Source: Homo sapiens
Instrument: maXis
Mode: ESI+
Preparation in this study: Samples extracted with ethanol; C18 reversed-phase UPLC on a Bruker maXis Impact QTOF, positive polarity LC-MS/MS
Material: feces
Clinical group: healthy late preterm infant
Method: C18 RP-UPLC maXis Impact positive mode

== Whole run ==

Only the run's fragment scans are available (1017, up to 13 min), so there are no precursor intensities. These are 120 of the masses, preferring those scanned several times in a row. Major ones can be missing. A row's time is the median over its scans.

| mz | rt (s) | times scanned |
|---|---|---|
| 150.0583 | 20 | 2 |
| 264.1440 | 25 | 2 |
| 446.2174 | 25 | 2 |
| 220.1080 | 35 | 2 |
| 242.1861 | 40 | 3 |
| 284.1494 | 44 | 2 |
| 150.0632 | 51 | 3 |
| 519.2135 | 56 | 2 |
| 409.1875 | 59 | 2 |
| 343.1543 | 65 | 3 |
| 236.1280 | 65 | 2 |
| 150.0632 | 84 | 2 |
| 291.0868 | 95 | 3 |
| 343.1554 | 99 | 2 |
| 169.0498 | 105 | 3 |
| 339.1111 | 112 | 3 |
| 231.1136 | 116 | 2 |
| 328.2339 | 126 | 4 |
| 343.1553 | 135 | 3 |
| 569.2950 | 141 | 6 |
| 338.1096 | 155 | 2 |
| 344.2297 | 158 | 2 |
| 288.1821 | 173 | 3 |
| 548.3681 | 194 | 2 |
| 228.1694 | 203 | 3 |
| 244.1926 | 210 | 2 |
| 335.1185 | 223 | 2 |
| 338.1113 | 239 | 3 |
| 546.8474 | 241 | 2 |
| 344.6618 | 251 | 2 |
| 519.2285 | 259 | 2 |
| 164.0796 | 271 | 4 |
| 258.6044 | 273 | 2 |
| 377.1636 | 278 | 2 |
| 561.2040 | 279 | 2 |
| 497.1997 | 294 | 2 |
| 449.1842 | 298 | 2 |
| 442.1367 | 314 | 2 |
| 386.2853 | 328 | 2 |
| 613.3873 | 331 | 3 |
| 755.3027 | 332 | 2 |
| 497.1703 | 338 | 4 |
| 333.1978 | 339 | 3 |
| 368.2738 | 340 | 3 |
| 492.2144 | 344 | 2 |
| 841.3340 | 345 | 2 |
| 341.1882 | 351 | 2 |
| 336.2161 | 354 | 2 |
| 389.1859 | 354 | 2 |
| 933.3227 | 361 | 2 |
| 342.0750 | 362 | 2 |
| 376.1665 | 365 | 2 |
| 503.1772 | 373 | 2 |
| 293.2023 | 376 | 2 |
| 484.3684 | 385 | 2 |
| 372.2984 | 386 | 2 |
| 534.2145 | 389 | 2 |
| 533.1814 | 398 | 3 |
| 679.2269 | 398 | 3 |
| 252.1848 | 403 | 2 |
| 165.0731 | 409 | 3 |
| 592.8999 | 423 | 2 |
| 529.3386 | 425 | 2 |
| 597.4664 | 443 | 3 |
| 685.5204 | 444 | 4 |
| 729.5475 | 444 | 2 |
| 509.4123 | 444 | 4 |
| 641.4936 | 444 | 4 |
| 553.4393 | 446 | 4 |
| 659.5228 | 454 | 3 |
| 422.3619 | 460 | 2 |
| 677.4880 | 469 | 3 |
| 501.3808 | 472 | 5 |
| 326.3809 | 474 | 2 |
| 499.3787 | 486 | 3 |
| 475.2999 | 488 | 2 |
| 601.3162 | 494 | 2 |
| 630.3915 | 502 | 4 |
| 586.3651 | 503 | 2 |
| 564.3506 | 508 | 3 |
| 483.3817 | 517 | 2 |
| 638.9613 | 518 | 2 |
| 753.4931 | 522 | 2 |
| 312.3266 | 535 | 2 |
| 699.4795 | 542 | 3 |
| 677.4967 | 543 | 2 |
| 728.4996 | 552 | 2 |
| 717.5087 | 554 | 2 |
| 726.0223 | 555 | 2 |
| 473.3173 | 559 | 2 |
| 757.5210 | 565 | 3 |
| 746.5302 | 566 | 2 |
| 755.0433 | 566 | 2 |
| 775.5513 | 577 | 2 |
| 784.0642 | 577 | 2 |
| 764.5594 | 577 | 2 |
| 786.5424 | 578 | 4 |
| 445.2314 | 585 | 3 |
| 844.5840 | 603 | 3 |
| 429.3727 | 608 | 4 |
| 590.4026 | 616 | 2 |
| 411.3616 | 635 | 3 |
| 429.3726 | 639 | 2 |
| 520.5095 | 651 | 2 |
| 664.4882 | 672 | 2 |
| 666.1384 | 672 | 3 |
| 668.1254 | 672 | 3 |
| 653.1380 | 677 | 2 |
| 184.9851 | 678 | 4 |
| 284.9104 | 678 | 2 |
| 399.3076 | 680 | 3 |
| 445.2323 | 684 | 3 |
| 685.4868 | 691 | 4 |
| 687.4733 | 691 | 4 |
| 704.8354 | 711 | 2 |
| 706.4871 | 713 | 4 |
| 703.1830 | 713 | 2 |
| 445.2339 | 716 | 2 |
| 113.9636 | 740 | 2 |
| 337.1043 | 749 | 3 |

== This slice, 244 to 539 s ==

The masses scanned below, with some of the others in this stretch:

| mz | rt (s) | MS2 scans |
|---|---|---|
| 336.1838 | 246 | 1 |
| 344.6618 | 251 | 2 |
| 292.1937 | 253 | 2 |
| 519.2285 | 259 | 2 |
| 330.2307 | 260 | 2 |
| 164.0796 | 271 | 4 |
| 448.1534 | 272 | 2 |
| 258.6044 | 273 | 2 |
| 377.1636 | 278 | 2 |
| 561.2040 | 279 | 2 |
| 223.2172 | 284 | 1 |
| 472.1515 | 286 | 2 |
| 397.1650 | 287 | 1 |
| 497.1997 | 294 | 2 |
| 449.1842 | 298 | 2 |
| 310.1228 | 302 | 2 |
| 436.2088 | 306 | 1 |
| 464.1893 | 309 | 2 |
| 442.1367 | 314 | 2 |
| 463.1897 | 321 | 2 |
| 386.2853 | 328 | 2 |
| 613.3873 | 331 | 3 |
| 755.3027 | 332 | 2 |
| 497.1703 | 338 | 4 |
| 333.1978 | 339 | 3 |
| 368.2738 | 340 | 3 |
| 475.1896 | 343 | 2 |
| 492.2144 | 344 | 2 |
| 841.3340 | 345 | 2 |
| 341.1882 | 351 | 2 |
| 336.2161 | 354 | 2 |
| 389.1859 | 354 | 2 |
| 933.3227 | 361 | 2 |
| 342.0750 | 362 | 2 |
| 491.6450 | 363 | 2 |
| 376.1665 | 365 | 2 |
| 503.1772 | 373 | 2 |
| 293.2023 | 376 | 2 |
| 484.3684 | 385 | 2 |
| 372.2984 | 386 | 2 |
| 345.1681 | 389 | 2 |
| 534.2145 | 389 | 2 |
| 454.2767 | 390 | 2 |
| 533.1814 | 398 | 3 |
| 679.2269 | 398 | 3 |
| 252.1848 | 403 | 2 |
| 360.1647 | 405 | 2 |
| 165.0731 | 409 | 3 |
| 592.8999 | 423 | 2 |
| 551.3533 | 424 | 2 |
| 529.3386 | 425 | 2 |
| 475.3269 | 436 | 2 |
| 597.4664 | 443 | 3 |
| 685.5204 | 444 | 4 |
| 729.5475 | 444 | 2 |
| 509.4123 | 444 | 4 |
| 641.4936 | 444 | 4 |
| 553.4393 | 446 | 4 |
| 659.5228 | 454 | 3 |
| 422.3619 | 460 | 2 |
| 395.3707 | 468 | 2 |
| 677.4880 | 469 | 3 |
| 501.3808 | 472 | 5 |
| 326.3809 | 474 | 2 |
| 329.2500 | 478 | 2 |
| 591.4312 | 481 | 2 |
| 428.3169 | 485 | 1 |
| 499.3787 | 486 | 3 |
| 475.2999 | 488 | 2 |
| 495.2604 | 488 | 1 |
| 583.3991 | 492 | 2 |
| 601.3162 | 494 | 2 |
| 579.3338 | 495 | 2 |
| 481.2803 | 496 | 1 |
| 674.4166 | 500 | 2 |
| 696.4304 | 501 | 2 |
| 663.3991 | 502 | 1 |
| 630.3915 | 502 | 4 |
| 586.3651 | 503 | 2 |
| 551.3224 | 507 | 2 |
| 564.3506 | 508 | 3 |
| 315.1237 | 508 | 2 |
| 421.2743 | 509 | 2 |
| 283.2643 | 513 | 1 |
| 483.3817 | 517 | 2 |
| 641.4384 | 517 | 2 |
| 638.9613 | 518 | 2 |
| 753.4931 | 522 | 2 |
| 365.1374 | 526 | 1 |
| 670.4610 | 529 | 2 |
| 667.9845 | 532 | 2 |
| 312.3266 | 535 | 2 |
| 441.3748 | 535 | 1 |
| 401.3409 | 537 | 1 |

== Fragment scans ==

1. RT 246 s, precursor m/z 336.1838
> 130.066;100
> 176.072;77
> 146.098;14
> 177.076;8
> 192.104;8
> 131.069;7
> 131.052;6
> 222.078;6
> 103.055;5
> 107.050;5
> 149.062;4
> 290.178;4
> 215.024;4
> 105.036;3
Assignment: C18H26NO5+; most likely C18H25NO5 as [M+H]+. No structure assigned. A better scan would help confirm this.
Annotated peaks:
  222.078 C11H12NO4+
  192.104 C11H14NO2+
  176.072 C10H10NO2+
  130.066 C9H8N+
  107.050 C7H7O+
  103.055 C8H7+

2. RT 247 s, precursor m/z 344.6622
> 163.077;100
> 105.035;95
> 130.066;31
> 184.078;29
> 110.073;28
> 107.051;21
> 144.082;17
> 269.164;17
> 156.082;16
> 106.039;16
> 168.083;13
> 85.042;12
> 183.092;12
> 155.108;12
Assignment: Small ions: 130.066 C9H8N+. No formula scored well. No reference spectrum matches.

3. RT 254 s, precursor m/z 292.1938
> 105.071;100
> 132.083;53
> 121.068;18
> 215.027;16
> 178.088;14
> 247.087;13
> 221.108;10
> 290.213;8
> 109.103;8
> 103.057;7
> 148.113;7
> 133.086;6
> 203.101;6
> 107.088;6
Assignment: C17H26NO3+; most likely C17H25NO3 as [M+H]+. No structure assigned.
Annotated peaks:
  178.088 C10H12NO2+
  148.113 C10H14N+
  132.083 C9H10N+
  109.103 C8H13+
  105.071 C8H9+

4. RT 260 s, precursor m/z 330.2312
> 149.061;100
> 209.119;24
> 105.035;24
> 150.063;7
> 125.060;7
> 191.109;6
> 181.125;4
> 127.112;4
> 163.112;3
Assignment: C17H32NO5+; most likely C17H28O5 as [M+NH4]+. No structure assigned. A better scan would help confirm this.
Annotated peaks:
  149.061 C9H9O2+
  125.060 C7H9O2+
  105.035 C7H5O+

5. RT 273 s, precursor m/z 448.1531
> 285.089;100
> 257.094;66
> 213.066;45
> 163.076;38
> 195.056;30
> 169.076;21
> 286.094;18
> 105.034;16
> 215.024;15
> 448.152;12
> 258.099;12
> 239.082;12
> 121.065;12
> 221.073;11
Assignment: C24H22N3O6+; most likely C24H21N3O6 as [M+H]+. No structure assigned.
Annotated peaks:
  448.152 C24H22N3O6+ precursor
  257.094 C14H13N2O3+
  239.082 C14H11N2O2+
  221.073 C14H9N2O+
  213.066 C12H9N2O2+
  195.056 C12H7N2O+
  169.076 C11H9N2+
  163.076 C10H11O2+
  121.065 C8H9O+
  105.034 C7H5O+

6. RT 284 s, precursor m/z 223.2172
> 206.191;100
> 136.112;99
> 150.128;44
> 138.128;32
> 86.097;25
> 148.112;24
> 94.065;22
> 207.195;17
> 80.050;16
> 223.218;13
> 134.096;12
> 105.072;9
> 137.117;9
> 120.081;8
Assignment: C14H27N2+; most likely C14H26N2 as [M+H]+. No structure assigned.
Annotated peaks:
  223.218 C14H27N2+ precursor
  206.191 C14H24N+ loss of NH3
  150.128 C10H16N+ loss of C4H11N
  138.128 C9H16N+ loss of C5H11N
  136.112 C9H14N+ loss of C5H13N
  120.081 C8H10N+
  94.065 C6H8N+
  86.097 C5H12N+
  80.050 C5H6N+

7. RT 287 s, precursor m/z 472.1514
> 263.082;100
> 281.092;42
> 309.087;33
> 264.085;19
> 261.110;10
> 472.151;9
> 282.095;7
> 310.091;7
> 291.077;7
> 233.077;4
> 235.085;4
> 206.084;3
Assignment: C26H22N3O6+; most likely C26H21N3O6 as [M+H]+. No structure assigned.
Annotated peaks:
  472.151 C26H22N3O6+ precursor
  309.087 C17H13N2O4+
  291.077 C17H11N2O3+
  281.092 C16H13N2O3+
  263.082 C16H11N2O2+
  233.077 C8H13N2O6+
Ranked candidates for C26H21N3O6 [M+H]+:
  O=C(NC(Cc1ccc(O)cc1)C(=O)O)c1cc2c([nH]c3ccccc32)c(-c2ccc(CO)o2)n1 (in silico), p=21%
  other, p=79%

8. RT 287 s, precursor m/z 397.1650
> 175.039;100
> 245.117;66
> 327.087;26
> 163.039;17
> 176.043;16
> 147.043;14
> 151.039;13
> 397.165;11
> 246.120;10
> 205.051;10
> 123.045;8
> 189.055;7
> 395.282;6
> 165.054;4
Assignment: Ion formula probably C23H25O6+.
Annotated peaks:
  397.165 C23H25O6+ precursor
  327.087 C18H15O6+ loss of C5H10
  245.117 C15H17O3+
  205.051 C11H9O4+
  189.055 C11H9O3+
  175.039 C10H7O3+
  165.054 C9H9O3+
  163.039 C9H7O3+
  151.039 C8H7O3+
  147.043 C9H7O2+
  123.045 C7H7O2+

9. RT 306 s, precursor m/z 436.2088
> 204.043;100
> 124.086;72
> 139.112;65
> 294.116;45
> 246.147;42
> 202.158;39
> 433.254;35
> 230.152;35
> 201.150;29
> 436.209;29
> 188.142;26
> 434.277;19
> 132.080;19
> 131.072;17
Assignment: Candidate ion formulas, none certain: C21H30N3O7+ 0.11. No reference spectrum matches.

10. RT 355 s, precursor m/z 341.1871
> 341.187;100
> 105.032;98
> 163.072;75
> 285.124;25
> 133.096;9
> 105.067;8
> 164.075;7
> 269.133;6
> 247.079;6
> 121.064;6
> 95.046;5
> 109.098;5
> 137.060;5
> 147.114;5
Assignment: Mass differences fit C4H8 to 285.124. Small ions: 133.096 C5H13N2O2+. No formula scored well. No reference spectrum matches.

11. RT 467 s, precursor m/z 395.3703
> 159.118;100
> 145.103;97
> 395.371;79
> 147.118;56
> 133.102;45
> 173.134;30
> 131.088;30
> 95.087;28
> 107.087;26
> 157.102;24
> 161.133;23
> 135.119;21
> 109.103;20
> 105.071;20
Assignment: C29H47+; most likely C29H50O2 as [M+H-2H2O]+. No structure assigned.
Annotated peaks:
  395.371 C29H47+ precursor
  173.134 C13H17+
  161.133 C12H17+
  159.118 C12H15+
  157.102 C12H13+
  147.118 C11H15+
  145.103 C11H13+
  133.102 C10H13+
  109.103 C8H13+
  107.087 C8H11+
  105.071 C8H9+
  95.087 C7H11+

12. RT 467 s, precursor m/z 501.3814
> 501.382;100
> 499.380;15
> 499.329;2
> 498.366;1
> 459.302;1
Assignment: Ion formula probably C26H54NaO7+. This ion alone may not settle the call.

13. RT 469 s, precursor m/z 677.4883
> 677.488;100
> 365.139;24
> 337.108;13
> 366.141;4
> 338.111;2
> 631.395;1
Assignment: Ion formula probably C34H70NaO11+. This ion alone may not settle the call.

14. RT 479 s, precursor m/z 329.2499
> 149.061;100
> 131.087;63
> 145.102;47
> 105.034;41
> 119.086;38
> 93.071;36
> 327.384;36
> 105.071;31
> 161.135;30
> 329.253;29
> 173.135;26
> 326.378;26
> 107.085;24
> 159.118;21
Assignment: C22H33O2+; most likely C22H32O2 as [M+H]+. No structure assigned. A better scan would help confirm this.
Annotated peaks:
  159.118 C12H15+
  149.061 C9H9O2+
  145.102 C11H13+
  131.087 C10H11+
  119.086 C9H11+
  107.085 C8H11+
  105.071 C8H9+
  105.034 C7H5O+
  93.071 C7H9+

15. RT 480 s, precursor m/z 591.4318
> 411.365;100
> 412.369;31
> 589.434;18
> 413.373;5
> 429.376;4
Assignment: Ion formula probably C35H59O7+. A better scan would help confirm this.
Annotated peaks:
  429.376 C29H49O2+
  411.365 C29H47O+
Ranked candidates for C35H58O7 [M+H]+:
  CCC(CCC(C)C1CCC2C3C(=O)C=C4CC(OC5OC(CO)C(O)C(O)C5O)CCC4(C)C3CCC12C)C(C)C, p=18%
  other, p=82%

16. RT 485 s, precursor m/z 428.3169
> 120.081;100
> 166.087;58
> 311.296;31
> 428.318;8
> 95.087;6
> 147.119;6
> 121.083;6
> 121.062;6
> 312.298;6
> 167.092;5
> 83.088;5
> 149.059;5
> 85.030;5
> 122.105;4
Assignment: C27H41NO3, [M+H]+: FA 18:2 amide of phenylalanine or an isomer (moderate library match).
Annotated peaks:
  428.318 C27H42NO3+ precursor
  166.087 C9H12NO2+
  149.059 C9H9O2+
  120.081 C8H10N+
  95.087 C7H11+
  85.030 C4H5O2+

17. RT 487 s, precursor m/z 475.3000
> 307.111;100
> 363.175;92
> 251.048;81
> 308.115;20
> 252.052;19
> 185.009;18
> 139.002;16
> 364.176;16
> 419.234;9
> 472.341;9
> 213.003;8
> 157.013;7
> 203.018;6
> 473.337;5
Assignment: C28H44O4P+; most likely C28H43O4P as [M+H]+. No structure assigned. Class: Organic phosphoric acids and derivatives.
Annotated peaks:
  419.234 C24H36O4P+ loss of C4H8
  363.175 C20H28O4P+
  307.111 C16H20O4P+

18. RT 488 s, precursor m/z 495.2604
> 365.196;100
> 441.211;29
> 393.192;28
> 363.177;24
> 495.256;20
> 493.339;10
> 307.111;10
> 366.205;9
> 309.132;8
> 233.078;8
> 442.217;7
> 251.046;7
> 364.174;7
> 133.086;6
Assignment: Ion formula probably C26H39O9+. This spectrum alone may not be enough to confirm it.
Annotated peaks:
  495.256 C26H39O9+ precursor
  441.211 C22H33O9+ loss of C4H6
  393.192 C21H29O7+
  365.196 C20H29O6+
  363.177 C20H27O6+
  309.132 C16H21O6+
  133.086 C6H13O3+

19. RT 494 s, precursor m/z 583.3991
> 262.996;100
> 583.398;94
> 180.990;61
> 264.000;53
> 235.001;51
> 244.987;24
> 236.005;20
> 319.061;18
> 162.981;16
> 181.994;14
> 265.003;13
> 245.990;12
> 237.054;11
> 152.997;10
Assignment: Candidate ion formulas, none certain: C29H60O9P+ 0.20. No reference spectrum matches.

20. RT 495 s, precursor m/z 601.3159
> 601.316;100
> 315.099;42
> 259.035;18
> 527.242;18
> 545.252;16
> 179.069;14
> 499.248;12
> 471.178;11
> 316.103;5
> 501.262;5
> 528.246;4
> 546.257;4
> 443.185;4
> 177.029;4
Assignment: C28H51NaO10P+; most likely C28H51O10P as [M+Na]+. No structure assigned. A better scan would help confirm this.
Annotated peaks:
  601.316 C28H51NaO10P+ precursor
  545.252 C24H43NaO10P+ loss of C4H8
  527.242 C24H41NaO9P+ loss of C4H10O
  471.178 C20H33NaO9P+
  177.029 C4H11NaO4P+

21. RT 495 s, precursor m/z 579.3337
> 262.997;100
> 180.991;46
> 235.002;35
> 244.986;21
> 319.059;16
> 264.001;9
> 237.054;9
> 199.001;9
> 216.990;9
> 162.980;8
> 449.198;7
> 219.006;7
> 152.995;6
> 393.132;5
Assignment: Elutes with scan 20, and the two masses fit one molecule, C28H51O10P, as [M+Na]+ there and [M+H]+ here. The ion is then C28H52O10P+.

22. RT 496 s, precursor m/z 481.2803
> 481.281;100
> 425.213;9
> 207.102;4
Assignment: Ion formula probably C32H37N2O2+. A better scan would help confirm this.

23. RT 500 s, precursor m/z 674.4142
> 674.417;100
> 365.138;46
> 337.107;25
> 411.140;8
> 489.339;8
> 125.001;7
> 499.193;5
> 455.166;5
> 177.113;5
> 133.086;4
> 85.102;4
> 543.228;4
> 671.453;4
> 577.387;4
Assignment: Small ions: 85.102 C6H13+. No formula scored well. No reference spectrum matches.

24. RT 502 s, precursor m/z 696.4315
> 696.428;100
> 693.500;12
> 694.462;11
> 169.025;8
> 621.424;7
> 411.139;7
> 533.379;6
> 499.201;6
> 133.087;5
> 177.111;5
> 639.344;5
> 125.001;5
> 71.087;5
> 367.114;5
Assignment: Small ions: 71.087 C5H11+. No formula scored well. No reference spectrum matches.

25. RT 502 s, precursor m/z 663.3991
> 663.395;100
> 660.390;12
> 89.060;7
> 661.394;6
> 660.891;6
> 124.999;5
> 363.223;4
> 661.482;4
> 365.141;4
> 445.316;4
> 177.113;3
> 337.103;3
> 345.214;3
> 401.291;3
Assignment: Small ions: 89.060 C4H9O2+. No formula scored well. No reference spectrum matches.

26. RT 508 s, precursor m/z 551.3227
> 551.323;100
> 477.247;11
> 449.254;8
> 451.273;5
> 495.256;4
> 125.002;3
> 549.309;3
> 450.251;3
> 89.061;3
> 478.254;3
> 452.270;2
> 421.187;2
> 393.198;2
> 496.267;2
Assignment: Ion formula probably C33H44FN2O4+. A better scan would help confirm this.
Annotated peaks:
  551.323 C33H44FN2O4+ precursor
  477.247 C30H34FO4+ loss of C3H10N2
  393.198 C24H26FN2O2+
Ranked candidates for C33H43FN2O4 [M+H]+:
  Cc1nc2c(cc(C3CCC(C)(C)CC3)n2C)c(-c2cc(F)c3c(c2C)CCCO3)c1C(OC(C)(C)C)C(=O)O, p=27%
  other, p=73%

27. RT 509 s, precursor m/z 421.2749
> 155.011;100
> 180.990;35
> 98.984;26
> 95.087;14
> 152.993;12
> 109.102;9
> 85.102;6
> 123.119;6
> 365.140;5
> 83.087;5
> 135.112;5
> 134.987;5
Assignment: Small ions: 109.102 C8H13+, 95.087 C7H11+, 85.102 C6H13+, 83.087 C6H11+. No formula scored well. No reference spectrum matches.

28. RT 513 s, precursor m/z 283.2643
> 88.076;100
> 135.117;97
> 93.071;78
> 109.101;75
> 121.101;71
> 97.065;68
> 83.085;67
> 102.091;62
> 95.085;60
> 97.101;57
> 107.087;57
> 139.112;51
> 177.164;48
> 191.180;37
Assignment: Ion formula probably C18H35O2+.
Annotated peaks:
  139.112 C9H15O+
  135.117 C10H15+
  121.101 C9H13+
  109.101 C8H13+
  107.087 C8H11+
  97.101 C7H13+
  97.065 C6H9O+
  95.085 C7H11+
  93.071 C7H9+
  83.085 C6H11+

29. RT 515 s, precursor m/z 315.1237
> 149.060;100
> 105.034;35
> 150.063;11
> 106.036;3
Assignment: [M+H]+ of C18H18O5; probably Diethylene glycol dibenzoate, O=C(OCCOCCOC(=O)c1ccccc1)c1ccccc1 or a near isomer.
Annotated peaks:
  149.060 C9H9O2+
  105.034 C7H5O+
Ranked candidates for C18H18O5 [M+H]+:
  Diethylene glycol dibenzoate, O=C(OCCOCCOC(=O)c1ccccc1)c1ccccc1, p=42%
  other, p=58%

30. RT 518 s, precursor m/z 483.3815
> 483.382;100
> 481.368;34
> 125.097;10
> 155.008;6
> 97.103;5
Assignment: Composition C30H52NaO3+; not identified further. A better scan would help confirm this.

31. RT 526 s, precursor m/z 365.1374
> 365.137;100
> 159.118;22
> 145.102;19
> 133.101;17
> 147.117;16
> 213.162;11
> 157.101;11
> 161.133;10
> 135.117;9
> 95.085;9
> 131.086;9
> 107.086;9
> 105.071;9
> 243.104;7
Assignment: Ion formula probably C22H21O5+.
Annotated peaks:
  365.137 C22H21O5+ precursor
  243.104 C15H15O3+
  159.118 C12H15+
  157.101 C12H13+
  147.117 C11H15+
  145.102 C11H13+
  135.117 C10H15+
  133.101 C10H13+
  131.086 C10H11+
  107.086 C8H11+
  105.071 C8H9+
  95.085 C7H11+

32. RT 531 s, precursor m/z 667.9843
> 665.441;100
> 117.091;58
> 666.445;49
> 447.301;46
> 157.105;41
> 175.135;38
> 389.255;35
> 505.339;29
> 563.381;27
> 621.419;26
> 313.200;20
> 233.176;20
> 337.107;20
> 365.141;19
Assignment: No formula scored well. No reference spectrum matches.

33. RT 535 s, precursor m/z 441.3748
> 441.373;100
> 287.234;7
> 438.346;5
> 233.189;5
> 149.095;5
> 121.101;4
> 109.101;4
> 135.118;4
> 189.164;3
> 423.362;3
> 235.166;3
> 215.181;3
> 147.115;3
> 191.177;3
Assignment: [M+H]+ of C30H48O2; a weak lead is 11-oxo-alpha-amyrin, CC1CCC2(C)CCC3(C)C(=CC(=O)C4C5(C)CCC(O)C(C)(C)C5CCC43C)C2C1C or something close to it. Class: Prenol lipids.
Annotated peaks:
  441.373 C30H49O2+ precursor
  423.362 C30H47O+ loss of H2O
  287.234 C20H31O+
  233.189 C16H25O+
  215.181 C16H23+
  189.164 C14H21+
  149.095 C10H13O+
  135.118 C10H15+
  121.101 C9H13+
  109.101 C8H13+
Ranked candidates for C30H48O2 [M+H]+:
  11-oxo-alpha-amyrin, CC1CCC2(C)CCC3(C)C(=CC(=O)C4C5(C)CCC(O)C(C)(C)C5CCC43C)C2C1C, p=17%
  11-oxo-beta-amyrin, CC1(C)CCC2(C)CCC3(C)C(=CC(=O)C4C5(C)CCC(O)C(C)(C)C5CCC43C)C2C1, p=11%
  other, p=72%

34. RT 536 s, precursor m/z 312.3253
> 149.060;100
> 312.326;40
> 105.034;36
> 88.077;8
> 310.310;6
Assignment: Composition C20H42NO+; not identified further. A better scan would help confirm this. Some main peaks are unassigned, so the spectrum may be mixed.

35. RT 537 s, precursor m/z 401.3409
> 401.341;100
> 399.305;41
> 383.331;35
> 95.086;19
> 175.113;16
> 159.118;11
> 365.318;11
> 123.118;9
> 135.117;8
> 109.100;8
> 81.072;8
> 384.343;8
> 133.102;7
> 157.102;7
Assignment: C27H45O2+; most likely C27H44O2 as [M+H]+. No structure assigned. Class: Steroids and steroid derivatives. A better scan would help confirm this.
Annotated peaks:
  401.341 C27H45O2+ precursor
  383.331 C27H43O+ loss of H2O
  365.318 C27H41+ loss of 2 H2O
  175.113 C12H15O+
  159.118 C12H15+
  157.102 C12H13+
  135.117 C10H15+
  133.102 C10H13+
  123.118 C9H15+
  95.086 C7H11+
Ranked candidates for C27H44O2 [M+H]+:
  7-Oxocholesterol, CC(C)CCCC(C)C1CCC2C3C(=O)C=C4CC(O)CCC4(C)C3CCC12C, p=38%
  CC(C)CCCC(C)C1CCC2C3C(=O)C=C4CCCC(O)C4(C)C3CCC12C, p=7%
  alfacalcidol, C=C1C(=CC=C2CCCC3(C)C2CCC3C(C)CCCC(C)C)CC(O)CC1O, p=7%
  CCCCCCCCC1CCC2C3C(=O)C=C4CC(O)CCC4(C)C3CCC12C, p=6%
  other, p=42%

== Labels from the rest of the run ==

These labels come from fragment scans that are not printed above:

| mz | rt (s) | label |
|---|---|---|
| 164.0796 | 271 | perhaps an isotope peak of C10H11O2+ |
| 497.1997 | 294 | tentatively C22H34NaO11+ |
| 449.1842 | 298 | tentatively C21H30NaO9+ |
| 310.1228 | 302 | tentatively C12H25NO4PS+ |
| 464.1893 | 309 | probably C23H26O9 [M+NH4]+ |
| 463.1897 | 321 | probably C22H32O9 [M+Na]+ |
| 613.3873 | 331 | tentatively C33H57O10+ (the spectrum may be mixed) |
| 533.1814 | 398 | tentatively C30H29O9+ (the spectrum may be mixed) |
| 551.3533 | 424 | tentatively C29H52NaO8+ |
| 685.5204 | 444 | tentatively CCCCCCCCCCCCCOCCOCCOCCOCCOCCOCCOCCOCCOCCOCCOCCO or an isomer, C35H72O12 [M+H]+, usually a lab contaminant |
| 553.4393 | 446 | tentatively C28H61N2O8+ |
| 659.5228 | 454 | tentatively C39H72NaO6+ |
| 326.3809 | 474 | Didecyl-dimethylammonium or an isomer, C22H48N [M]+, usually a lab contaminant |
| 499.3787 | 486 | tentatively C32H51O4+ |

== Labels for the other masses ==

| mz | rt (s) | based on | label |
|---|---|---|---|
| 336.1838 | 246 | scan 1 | probably C18H25NO5 [M+H]+ |
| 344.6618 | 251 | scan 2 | unknown |
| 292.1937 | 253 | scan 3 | probably C17H25NO3 [M+H]+ |
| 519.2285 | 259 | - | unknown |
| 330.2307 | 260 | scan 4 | probably C17H28O5 [M+NH4]+ |
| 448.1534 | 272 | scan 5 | probably C24H21N3O6 [M+H]+ |
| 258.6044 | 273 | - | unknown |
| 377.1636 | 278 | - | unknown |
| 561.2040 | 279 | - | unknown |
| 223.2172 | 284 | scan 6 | probably C14H26N2 [M+H]+ |
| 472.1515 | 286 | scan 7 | probably C26H21N3O6 [M+H]+ |
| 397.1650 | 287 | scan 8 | tentatively C23H25O6+ |
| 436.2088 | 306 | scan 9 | unknown |
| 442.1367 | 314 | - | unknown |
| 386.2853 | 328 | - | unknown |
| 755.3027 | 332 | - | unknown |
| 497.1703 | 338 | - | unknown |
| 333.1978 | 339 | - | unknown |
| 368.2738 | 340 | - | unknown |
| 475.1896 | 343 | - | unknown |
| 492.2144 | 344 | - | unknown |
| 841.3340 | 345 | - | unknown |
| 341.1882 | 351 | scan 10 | unknown |
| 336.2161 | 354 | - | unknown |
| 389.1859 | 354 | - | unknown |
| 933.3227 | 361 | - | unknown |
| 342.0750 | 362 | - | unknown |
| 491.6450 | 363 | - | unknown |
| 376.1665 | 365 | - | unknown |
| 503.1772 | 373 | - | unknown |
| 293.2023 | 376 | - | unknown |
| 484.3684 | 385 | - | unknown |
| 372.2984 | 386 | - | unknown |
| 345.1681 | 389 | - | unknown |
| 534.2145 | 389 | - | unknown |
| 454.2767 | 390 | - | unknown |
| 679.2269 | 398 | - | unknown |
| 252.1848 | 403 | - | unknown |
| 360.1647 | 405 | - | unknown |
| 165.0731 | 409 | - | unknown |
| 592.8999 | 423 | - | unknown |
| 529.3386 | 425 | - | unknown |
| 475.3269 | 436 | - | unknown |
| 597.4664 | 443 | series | probably an ethoxylated polymer, in a series 44.026 Da apart in neutral mass |
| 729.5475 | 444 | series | probably an ethoxylated polymer, in a series 44.026 Da apart in neutral mass |
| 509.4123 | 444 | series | probably an ethoxylated polymer, in a series 44.026 Da apart in neutral mass |
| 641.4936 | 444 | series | probably an ethoxylated polymer, in a series 44.026 Da apart in neutral mass |
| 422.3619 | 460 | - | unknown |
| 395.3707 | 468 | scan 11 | probably C29H50O2 [M+H-2H2O]+ |
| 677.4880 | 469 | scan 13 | tentatively C34H70NaO11+ |
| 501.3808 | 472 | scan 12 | tentatively C26H54NaO7+ |
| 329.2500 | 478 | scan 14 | probably C22H32O2 [M+H]+ |
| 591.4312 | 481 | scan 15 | tentatively C35H59O7+ |
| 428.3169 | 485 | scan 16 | tentatively FA 18:2 amide of phenylalanine or an isomer, C27H41NO3 [M+H]+ |
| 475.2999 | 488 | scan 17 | probably C28H43O4P [M+H]+ |
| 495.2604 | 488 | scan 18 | tentatively C26H39O9+ |
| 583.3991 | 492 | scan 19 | unknown |
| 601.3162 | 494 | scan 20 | probably C28H51O10P [M+Na]+ |
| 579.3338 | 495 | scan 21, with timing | probably [M+H]+ of the molecule that gives 601.3162 (C28H51O10P) |
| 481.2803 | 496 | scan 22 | tentatively C32H37N2O2+ |
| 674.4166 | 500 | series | probably an ethoxylated polymer, in a series 44.026 Da apart in neutral mass |
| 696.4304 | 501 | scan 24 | unknown |
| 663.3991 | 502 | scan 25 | unknown |
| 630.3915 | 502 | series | probably an ethoxylated polymer, in a series 44.026 Da apart in neutral mass |
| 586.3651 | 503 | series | probably an ethoxylated polymer, in a series 44.026 Da apart in neutral mass |
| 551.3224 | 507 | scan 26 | tentatively C33H44FN2O4+ |
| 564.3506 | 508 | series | probably an ethoxylated polymer, in a series 44.026 Da apart in neutral mass |
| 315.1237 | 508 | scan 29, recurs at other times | likely Diethylene glycol dibenzoate or an isomer, C18H18O5 [M+H]+, usually a lab contaminant (perhaps background, or a peak's tail) |
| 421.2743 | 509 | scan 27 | unknown |
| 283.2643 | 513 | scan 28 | tentatively C18H35O2+ |
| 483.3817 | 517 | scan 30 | probably C30H52NaO3+ |
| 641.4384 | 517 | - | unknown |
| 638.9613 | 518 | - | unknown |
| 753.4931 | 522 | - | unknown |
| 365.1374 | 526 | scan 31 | tentatively C22H21O5+ |
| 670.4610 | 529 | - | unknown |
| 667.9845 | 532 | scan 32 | unknown |
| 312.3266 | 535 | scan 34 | probably C20H42NO+ (the spectrum may be mixed) |
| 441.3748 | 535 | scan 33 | tentatively 11-oxo-alpha-amyrin or an isomer, C30H48O2 [M+H]+ |
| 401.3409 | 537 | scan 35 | probably C27H44O2 [M+H]+ |

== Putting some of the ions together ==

- At 494 s, 2 masses probably come from one molecule, C28H51O10P: 601.3162 [M+Na]+ and 579.3338 [M+H]+.